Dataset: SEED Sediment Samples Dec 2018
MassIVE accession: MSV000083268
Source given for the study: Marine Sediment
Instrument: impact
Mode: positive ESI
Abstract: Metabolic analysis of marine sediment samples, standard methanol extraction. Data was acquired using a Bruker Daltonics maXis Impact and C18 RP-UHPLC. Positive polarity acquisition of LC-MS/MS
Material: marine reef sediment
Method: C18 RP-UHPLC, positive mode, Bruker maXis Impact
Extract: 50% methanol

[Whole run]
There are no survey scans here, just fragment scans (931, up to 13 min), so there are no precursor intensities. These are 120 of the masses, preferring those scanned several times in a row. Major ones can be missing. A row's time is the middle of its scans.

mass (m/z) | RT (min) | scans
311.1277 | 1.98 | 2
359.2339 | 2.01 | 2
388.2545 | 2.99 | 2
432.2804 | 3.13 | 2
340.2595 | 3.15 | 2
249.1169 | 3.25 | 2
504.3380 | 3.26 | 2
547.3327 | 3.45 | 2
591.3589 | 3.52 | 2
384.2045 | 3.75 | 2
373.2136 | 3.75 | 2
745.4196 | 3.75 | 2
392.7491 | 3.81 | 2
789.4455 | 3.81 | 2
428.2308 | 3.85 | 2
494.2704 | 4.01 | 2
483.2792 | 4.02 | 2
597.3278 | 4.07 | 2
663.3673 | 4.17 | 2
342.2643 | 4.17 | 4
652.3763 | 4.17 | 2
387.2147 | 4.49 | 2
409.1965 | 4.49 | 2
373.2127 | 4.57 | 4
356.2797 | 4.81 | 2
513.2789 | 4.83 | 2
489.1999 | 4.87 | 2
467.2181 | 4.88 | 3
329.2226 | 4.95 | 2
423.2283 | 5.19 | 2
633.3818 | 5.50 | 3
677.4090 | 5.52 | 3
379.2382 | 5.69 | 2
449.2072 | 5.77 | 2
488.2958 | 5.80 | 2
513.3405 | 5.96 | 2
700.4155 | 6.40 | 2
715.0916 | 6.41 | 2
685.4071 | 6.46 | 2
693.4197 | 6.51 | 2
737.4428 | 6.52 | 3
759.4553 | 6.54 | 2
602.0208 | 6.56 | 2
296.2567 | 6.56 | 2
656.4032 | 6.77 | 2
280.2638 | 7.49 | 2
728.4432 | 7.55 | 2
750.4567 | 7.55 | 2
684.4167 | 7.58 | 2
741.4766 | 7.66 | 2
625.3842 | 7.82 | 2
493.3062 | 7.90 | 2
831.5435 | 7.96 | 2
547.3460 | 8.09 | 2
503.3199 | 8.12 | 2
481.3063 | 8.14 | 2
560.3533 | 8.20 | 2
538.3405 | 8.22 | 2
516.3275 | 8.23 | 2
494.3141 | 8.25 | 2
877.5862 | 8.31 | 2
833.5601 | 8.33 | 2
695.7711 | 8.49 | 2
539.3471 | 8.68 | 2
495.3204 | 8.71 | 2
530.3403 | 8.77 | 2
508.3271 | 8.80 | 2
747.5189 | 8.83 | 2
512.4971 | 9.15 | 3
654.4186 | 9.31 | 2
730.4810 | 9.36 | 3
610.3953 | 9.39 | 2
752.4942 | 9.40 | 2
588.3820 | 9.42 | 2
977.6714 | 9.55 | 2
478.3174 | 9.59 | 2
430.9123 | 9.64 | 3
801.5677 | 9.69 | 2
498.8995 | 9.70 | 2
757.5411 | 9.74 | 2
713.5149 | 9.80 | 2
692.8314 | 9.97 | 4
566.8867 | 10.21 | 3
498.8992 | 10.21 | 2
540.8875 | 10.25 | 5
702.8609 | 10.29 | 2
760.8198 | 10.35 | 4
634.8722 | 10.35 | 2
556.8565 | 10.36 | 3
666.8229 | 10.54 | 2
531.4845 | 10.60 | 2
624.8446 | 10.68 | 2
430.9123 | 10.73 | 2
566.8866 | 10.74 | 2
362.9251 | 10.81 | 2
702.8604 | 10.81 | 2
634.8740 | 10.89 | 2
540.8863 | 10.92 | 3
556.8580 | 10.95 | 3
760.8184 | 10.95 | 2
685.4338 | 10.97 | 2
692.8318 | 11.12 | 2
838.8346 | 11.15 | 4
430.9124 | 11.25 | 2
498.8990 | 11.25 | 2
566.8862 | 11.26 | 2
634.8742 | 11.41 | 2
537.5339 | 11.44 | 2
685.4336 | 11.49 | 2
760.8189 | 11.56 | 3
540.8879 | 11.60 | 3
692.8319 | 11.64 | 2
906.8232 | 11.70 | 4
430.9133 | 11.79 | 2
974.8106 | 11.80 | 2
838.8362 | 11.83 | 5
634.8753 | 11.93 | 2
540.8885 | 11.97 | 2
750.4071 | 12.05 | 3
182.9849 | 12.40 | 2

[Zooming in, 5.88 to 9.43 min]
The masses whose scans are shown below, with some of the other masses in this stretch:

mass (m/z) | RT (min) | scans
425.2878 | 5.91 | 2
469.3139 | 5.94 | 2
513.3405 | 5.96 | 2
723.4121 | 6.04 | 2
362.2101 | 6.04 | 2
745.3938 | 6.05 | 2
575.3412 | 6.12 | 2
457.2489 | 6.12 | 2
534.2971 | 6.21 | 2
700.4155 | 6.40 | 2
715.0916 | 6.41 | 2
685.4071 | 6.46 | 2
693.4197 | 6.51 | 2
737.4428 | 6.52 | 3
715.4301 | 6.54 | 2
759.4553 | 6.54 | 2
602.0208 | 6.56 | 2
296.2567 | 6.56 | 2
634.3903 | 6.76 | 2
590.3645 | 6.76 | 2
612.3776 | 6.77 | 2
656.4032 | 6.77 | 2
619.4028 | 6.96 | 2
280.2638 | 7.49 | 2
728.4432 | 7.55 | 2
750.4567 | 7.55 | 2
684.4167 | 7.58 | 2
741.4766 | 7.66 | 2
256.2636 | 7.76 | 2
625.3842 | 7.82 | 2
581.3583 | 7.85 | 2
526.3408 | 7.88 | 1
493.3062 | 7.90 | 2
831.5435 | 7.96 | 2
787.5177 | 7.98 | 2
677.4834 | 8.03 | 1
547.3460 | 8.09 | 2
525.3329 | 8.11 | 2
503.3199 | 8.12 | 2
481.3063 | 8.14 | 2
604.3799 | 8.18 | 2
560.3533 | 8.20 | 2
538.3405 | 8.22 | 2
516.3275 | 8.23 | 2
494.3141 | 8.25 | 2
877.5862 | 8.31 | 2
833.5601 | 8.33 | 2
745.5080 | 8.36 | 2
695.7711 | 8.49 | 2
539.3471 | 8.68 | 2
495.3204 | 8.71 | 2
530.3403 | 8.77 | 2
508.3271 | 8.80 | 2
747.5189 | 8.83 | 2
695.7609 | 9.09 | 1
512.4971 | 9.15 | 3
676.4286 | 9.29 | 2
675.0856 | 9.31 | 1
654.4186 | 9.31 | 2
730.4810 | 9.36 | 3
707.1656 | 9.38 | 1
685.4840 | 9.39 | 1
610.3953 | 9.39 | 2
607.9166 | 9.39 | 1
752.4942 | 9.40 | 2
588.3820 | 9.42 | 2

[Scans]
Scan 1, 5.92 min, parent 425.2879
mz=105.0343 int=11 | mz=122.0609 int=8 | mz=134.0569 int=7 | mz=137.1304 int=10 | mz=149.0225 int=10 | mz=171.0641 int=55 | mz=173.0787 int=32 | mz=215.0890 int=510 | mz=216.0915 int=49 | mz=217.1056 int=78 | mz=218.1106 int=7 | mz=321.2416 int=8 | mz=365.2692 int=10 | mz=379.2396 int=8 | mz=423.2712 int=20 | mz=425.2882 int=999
C22H42NaO6+; most likely C22H42O6 as [M+Na]+. No structure assigned. (p = 0.75).
Peak assignments:
  171.0641 C8H11O4+
  173.0787 C6H14NaO4+
  215.0890 C8H16NaO5+
  425.2882 C22H42NaO6+ precursor

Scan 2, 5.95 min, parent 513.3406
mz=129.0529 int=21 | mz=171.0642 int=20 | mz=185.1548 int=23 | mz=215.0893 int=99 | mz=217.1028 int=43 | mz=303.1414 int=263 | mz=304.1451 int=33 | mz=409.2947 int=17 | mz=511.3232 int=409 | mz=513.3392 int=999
Tentative composition C26H50NaO8+.

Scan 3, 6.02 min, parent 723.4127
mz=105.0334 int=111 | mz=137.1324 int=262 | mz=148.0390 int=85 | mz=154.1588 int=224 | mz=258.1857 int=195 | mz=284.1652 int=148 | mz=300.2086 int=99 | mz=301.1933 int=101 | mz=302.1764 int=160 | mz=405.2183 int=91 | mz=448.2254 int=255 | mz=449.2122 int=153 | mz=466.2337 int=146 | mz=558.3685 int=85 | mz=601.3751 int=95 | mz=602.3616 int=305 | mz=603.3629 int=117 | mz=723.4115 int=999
C43H55N4O6+; most likely C43H54N4O6 as [M+H]+. No structure assigned. (p = 0.80).
Peak assignments:
  105.0334 C7H5O+
  137.1324 C10H17+
  148.0390 C8H6NO2+
  154.1588 C10H20N+
  258.1857 C17H24NO+
  284.1652 C18H22NO2+
  300.2086 C20H28O2+•
  302.1764 C21H22N2+•
  405.2183 C25H29N2O3+
  449.2122 C31H29O3+
  466.2337 C26H32N3O5+
  558.3685 C35H48N3O3+
  601.3751 C36H49N4O4+
  602.3616 C41H48NO3+
  723.4115 C43H55N4O6+ precursor

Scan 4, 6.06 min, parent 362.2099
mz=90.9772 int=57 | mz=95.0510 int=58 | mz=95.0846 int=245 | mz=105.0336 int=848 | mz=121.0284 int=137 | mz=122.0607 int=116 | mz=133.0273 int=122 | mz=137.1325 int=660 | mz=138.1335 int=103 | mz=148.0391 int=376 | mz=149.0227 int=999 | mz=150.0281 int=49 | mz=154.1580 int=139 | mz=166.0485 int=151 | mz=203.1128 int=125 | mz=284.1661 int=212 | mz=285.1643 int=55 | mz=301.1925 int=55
Low-mass fragments fit 137.1325 C10H17+. Tentative formulas, best first: C17H33NO5P+, score 0.19. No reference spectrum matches.

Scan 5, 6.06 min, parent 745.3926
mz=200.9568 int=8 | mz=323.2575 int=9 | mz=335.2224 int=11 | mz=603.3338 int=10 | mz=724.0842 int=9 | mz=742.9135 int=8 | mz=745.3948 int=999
Appears at about the same time as scan 3, and together they fit one molecule, C43H54N4O6, as [M+H]+ there and [M+Na]+ here. That would make the ion C43H54N4NaO6+.
Peak assignments:
  323.2575 C20H35O3+
  745.3948 C43H54N4NaO6+ precursor

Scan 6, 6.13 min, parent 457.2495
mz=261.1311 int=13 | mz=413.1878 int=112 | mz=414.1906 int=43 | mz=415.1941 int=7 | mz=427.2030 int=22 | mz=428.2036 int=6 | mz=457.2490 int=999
Ion formula C29H33N2O3+; adduct and structure open. A better scan would help confirm this.

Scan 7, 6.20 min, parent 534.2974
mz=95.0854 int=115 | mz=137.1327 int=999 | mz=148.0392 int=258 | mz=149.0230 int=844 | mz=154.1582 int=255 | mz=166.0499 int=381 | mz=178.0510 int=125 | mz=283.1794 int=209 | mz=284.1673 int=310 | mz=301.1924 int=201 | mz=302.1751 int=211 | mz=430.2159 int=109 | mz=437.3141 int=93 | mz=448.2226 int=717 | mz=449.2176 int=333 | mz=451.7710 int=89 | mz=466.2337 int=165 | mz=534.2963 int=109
Precursor loses C5H8 to 466.2337. Low-mass fragments fit 154.1582 C10H20N+, 137.1327 C10H17+, 95.0854 C7H11+. No confident formula. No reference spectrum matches.

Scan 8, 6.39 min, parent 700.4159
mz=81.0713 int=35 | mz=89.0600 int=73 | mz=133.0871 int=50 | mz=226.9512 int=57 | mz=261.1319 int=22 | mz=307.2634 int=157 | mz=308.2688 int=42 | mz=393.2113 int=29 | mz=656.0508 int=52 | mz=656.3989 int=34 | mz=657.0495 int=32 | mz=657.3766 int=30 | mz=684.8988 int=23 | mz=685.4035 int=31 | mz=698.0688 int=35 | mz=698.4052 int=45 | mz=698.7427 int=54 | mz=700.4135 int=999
Low-mass fragments fit 89.0600 C4H9O2+. Possible markers: 89.0600 (polyethylene glycol unit). No confident formula. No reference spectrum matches.

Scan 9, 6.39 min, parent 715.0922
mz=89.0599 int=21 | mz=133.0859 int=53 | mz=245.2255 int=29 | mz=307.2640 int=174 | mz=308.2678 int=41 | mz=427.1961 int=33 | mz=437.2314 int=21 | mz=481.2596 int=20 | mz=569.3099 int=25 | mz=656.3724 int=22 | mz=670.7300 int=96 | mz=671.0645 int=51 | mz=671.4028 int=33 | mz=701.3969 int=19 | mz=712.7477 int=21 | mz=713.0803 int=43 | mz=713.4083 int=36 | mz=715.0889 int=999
Low-mass fragments fit 133.0859 C6H13O3+, 89.0599 C4H9O2+. Possible markers: 133.0859 (polyethylene glycol unit). No confident formula. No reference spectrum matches.

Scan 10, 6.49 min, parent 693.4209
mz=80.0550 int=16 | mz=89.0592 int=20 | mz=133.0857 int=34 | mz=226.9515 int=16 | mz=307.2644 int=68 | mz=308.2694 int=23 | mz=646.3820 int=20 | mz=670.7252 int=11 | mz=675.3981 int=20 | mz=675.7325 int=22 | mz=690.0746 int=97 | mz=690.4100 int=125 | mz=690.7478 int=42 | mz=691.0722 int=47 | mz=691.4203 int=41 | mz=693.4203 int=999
Low-mass fragments fit 133.0857 C6H13O3+, 89.0592 C4H9O2+. Possible markers: 133.0857 (polyethylene glycol unit), 89.0592 (polyethylene glycol unit). No confident formula. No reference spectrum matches.

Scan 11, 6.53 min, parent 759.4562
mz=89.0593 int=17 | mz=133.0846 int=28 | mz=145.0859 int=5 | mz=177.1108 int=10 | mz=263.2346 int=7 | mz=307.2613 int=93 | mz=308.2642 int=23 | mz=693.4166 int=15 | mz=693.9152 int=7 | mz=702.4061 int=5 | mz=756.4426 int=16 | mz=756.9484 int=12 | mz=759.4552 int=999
Low-mass fragments fit 145.0859 C7H13O3+, 89.0593 C4H9O2+. Possible markers: 89.0593 (polyethylene glycol unit). No confident formula. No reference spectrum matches.

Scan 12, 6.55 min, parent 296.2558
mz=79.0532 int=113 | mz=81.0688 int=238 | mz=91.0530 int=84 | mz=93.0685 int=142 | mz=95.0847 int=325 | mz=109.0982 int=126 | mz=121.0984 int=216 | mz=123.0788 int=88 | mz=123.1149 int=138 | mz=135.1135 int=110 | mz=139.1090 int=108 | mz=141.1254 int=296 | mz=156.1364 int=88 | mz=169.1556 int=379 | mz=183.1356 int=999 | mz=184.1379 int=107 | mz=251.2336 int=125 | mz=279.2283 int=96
Precursor loses CH3NO to 251.2336. No confident formula. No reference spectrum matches.

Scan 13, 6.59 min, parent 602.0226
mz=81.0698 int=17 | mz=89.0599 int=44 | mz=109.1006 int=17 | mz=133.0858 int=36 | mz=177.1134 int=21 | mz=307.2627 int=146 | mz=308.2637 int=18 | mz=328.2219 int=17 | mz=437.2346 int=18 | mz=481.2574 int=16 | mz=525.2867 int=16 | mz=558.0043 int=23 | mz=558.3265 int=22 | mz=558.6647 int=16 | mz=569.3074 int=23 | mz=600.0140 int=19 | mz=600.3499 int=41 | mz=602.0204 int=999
Low-mass fragments fit 133.0858 C6H13O3+, 109.1006 C8H13+, 89.0599 C4H9O2+, 81.0698 C6H9+. Possible markers: 133.0858 (polyethylene glycol unit), 89.0599 (polyethylene glycol unit). No confident formula. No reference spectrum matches.

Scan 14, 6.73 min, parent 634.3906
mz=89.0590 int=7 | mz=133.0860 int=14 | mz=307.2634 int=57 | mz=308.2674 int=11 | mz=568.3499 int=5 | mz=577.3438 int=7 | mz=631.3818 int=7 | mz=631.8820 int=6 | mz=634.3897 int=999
Low-mass fragments fit 133.0860 C6H13O3+, 89.0590 C4H9O2+. Possible markers: 133.0860 (polyethylene glycol unit). No confident formula. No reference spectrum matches.

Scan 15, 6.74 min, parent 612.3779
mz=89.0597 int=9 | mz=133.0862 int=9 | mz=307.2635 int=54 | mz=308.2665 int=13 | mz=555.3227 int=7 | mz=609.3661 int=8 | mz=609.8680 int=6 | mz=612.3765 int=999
Low-mass fragments fit 133.0862 C6H13O3+, 89.0597 C4H9O2+. Possible markers: 133.0862 (polyethylene glycol unit), 89.0597 (polyethylene glycol unit). No confident formula. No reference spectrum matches.

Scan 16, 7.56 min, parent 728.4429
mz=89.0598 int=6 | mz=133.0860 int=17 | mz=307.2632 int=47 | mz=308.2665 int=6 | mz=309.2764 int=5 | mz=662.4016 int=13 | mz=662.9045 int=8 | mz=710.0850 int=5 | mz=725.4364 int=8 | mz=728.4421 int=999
Low-mass fragments fit 133.0860 C6H13O3+, 89.0598 C4H9O2+. Possible markers: 133.0860 (polyethylene glycol unit). No confident formula. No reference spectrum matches.

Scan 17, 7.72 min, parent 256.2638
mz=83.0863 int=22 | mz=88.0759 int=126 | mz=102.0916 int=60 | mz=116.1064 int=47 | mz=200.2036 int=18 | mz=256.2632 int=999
[M+H]+ of C16H33NO; a weak lead is Palmitamide, CCCCCCCCCCCCCCCC(N)=O or something close to it. (p = 0.52).
Possible structures for C16H33NO [M+H]+ (probability):
  Palmitamide, CCCCCCCCCCCCCCCC(N)=O: 30%
  N-butyldodecanamide, CCCCCCCCCCCC(=O)NCCCC: 4%
  other: 66%
Peak assignments:
  83.0863 C6H11+
  88.0759 C4H10NO+
  102.0916 C5H12NO+
  116.1064 C6H14NO+
  256.2632 C16H34NO+ precursor

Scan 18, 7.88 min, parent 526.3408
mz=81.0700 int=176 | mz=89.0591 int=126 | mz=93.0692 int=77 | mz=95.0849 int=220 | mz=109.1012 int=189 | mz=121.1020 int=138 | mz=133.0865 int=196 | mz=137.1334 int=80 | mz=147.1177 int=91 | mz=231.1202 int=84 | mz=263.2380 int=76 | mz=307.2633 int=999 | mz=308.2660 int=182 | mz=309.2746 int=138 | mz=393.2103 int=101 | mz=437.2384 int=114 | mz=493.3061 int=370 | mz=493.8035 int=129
Low-mass fragments fit 109.1012 C8H13+, 95.0849 C7H11+, 93.0692 C7H9+, 89.0591 C4H9O2+, 81.0700 C6H9+. No confident formula. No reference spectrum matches.

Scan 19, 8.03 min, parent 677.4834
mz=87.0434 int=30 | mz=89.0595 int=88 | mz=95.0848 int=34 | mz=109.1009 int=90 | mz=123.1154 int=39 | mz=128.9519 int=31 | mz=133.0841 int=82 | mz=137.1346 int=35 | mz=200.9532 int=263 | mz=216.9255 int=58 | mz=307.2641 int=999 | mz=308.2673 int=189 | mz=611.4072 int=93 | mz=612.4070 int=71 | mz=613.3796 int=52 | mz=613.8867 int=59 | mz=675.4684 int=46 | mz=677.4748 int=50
Low-mass fragments fit 109.1009 C8H13+, 89.0595 C4H9O2+. No confident formula. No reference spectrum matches.

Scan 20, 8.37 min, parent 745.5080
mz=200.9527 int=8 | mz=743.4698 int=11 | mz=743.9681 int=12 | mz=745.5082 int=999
Ion formula C38H74NaO12+; adduct and structure open. Another ion of the same compound would help confirm this.

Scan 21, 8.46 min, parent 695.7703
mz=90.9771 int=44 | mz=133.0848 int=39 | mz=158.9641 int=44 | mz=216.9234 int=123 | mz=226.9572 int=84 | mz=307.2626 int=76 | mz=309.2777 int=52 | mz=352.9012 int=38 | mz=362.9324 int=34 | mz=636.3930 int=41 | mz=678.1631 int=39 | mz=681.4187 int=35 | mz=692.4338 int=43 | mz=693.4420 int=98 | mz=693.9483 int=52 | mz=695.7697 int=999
Likely inorganic or metal-containing ion. A better scan would help confirm this. (p = 0.78)

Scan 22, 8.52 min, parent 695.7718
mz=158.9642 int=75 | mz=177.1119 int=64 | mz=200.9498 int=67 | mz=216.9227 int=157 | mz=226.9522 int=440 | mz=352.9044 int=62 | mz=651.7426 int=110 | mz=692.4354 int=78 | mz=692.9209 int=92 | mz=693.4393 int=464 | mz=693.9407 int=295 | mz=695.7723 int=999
Likely inorganic or metal-containing ion. (p = 0.80)

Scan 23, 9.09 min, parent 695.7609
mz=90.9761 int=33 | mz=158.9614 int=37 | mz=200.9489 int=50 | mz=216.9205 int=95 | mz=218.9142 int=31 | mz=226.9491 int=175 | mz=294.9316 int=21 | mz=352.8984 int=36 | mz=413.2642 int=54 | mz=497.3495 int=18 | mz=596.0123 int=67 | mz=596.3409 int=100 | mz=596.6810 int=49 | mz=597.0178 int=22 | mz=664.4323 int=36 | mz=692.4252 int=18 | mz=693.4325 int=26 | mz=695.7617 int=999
Likely inorganic or metal-containing ion. (p = 0.80)

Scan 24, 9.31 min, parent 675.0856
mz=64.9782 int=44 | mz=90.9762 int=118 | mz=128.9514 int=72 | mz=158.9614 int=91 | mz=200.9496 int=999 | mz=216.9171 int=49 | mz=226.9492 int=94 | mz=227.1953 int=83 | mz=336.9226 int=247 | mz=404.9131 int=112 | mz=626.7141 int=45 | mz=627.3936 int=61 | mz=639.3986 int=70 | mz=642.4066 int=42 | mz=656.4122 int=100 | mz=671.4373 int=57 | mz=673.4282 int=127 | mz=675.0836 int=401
Likely inorganic or metal-containing ion. (p = 0.80)

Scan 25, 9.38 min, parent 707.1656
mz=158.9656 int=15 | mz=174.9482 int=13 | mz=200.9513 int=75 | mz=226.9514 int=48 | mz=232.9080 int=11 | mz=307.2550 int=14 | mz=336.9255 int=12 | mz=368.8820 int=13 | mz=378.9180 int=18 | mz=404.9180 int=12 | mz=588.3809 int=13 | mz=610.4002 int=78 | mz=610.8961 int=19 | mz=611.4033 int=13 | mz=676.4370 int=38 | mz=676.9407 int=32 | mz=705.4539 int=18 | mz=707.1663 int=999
Likely siloxane background ion. A better scan would help confirm this. (p = 0.82)

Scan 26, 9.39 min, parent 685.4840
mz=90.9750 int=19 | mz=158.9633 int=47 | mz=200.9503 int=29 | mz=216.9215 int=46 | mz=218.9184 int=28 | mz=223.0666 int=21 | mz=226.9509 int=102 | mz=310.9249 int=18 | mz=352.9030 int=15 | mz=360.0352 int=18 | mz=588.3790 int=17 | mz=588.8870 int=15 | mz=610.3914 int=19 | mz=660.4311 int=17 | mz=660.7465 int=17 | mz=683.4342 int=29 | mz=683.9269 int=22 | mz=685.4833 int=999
Likely siloxane background ion. A better scan would help confirm this. (p = 0.83)

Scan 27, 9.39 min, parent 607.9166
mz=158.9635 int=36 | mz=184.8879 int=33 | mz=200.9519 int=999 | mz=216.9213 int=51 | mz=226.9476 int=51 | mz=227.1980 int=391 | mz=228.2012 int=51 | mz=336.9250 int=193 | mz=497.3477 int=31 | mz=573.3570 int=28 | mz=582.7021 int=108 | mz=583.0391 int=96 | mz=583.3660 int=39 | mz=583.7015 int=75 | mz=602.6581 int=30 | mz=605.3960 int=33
Likely inorganic or metal-containing ion. (p = 0.80)

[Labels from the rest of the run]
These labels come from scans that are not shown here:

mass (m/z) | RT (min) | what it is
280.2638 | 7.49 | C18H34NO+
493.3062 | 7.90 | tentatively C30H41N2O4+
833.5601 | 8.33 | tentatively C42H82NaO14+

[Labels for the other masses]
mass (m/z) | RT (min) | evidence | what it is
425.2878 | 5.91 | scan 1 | probably C22H42O6 [M+Na]+
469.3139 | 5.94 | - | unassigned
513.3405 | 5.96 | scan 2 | tentatively C26H50NaO8+
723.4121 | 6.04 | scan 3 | probably C43H54N4O6 [M+H]+
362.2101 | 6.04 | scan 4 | unassigned
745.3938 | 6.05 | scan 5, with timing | probably [M+Na]+ of the molecule that gives 723.4121 (C43H54N4O6)
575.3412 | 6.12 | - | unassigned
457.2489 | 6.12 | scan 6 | probably C29H33N2O3+
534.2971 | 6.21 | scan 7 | unassigned
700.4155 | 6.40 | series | probably an ethoxylated polymer, in a series 44.026 Da apart in neutral mass
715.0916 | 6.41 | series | probably an ethoxylated polymer, in a series 44.026 Da apart in neutral mass
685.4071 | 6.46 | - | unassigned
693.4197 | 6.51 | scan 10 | unassigned
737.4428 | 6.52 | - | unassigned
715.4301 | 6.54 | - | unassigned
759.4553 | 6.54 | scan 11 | unassigned
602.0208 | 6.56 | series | probably an ethoxylated polymer, in a series 44.026 Da apart in neutral mass
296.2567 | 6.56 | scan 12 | unassigned
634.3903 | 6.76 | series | probably an ethoxylated polymer, in a series 44.026 Da apart in neutral mass
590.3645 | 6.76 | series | probably an ethoxylated polymer, in a series 44.026 Da apart in neutral mass
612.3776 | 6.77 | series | probably an ethoxylated polymer, in a series 44.026 Da apart in neutral mass
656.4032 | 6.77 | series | probably an ethoxylated polymer, in a series 44.026 Da apart in neutral mass
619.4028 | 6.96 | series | probably an ethoxylated polymer, in a series 44.026 Da apart in neutral mass
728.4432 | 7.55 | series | probably an ethoxylated polymer, in a series 44.026 Da apart in neutral mass
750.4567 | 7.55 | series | probably an ethoxylated polymer, in a series 44.026 Da apart in neutral mass
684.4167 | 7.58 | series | probably an ethoxylated polymer, in a series 44.026 Da apart in neutral mass
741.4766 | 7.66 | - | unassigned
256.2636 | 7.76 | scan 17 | tentatively Palmitamide or an isomer, C16H33NO [M+H]+, usually a lab contaminant
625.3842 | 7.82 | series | probably an ethoxylated polymer, in a series 44.026 Da apart in neutral mass
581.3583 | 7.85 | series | probably an ethoxylated polymer, in a series 44.026 Da apart in neutral mass
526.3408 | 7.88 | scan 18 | unassigned
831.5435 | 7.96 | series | probably an ethoxylated polymer, in a series 44.026 Da apart in neutral mass
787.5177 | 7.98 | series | probably an ethoxylated polymer, in a series 44.026 Da apart in neutral mass
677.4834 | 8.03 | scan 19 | unassigned
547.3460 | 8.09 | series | probably an ethoxylated polymer, in a series 44.026 Da apart in neutral mass
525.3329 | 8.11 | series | probably an ethoxylated polymer, in a series 44.026 Da apart in neutral mass
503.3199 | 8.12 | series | probably an ethoxylated polymer, in a series 44.026 Da apart in neutral mass
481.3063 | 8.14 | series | probably an ethoxylated polymer, in a series 44.026 Da apart in neutral mass
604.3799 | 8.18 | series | probably an ethoxylated polymer, in a series 44.026 Da apart in neutral mass
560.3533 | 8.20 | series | probably an ethoxylated polymer, in a series 44.026 Da apart in neutral mass
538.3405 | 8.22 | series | probably an ethoxylated polymer, in a series 44.026 Da apart in neutral mass
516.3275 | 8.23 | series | probably an ethoxylated polymer, in a series 44.026 Da apart in neutral mass
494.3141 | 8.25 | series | probably an ethoxylated polymer, in a series 44.026 Da apart in neutral mass
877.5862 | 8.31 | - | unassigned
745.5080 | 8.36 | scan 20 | probably C38H74NaO12+
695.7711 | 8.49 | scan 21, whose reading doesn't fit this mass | unassigned
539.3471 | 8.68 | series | probably an ethoxylated polymer, in a series 44.026 Da apart in neutral mass
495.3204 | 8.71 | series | probably an ethoxylated polymer, in a series 44.026 Da apart in neutral mass
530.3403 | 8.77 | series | probably an ethoxylated polymer, in a series 44.026 Da apart in neutral mass
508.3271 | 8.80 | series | probably an ethoxylated polymer, in a series 44.026 Da apart in neutral mass
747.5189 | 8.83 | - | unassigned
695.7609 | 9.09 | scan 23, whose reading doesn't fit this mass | unassigned
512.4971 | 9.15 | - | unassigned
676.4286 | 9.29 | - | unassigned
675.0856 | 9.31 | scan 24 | probably an inorganic or metal-containing ion
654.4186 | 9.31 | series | probably an ethoxylated polymer, in a series 44.026 Da apart in neutral mass
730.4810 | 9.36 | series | probably an ethoxylated polymer, in a series 44.026 Da apart in neutral mass
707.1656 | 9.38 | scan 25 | probably a siloxane background ion
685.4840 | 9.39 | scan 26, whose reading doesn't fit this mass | unassigned
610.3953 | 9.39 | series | probably an ethoxylated polymer, in a series 44.026 Da apart in neutral mass
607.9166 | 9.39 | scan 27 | probably an inorganic or metal-containing ion
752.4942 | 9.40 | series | probably an ethoxylated polymer, in a series 44.026 Da apart in neutral mass
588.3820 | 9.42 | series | probably an ethoxylated polymer, in a series 44.026 Da apart in neutral mass

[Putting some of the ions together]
- At 6.04 min, 2 masses probably come from one molecule, C43H54N4O6: 723.4121 [M+H]+ and 745.3938 [M+Na]+.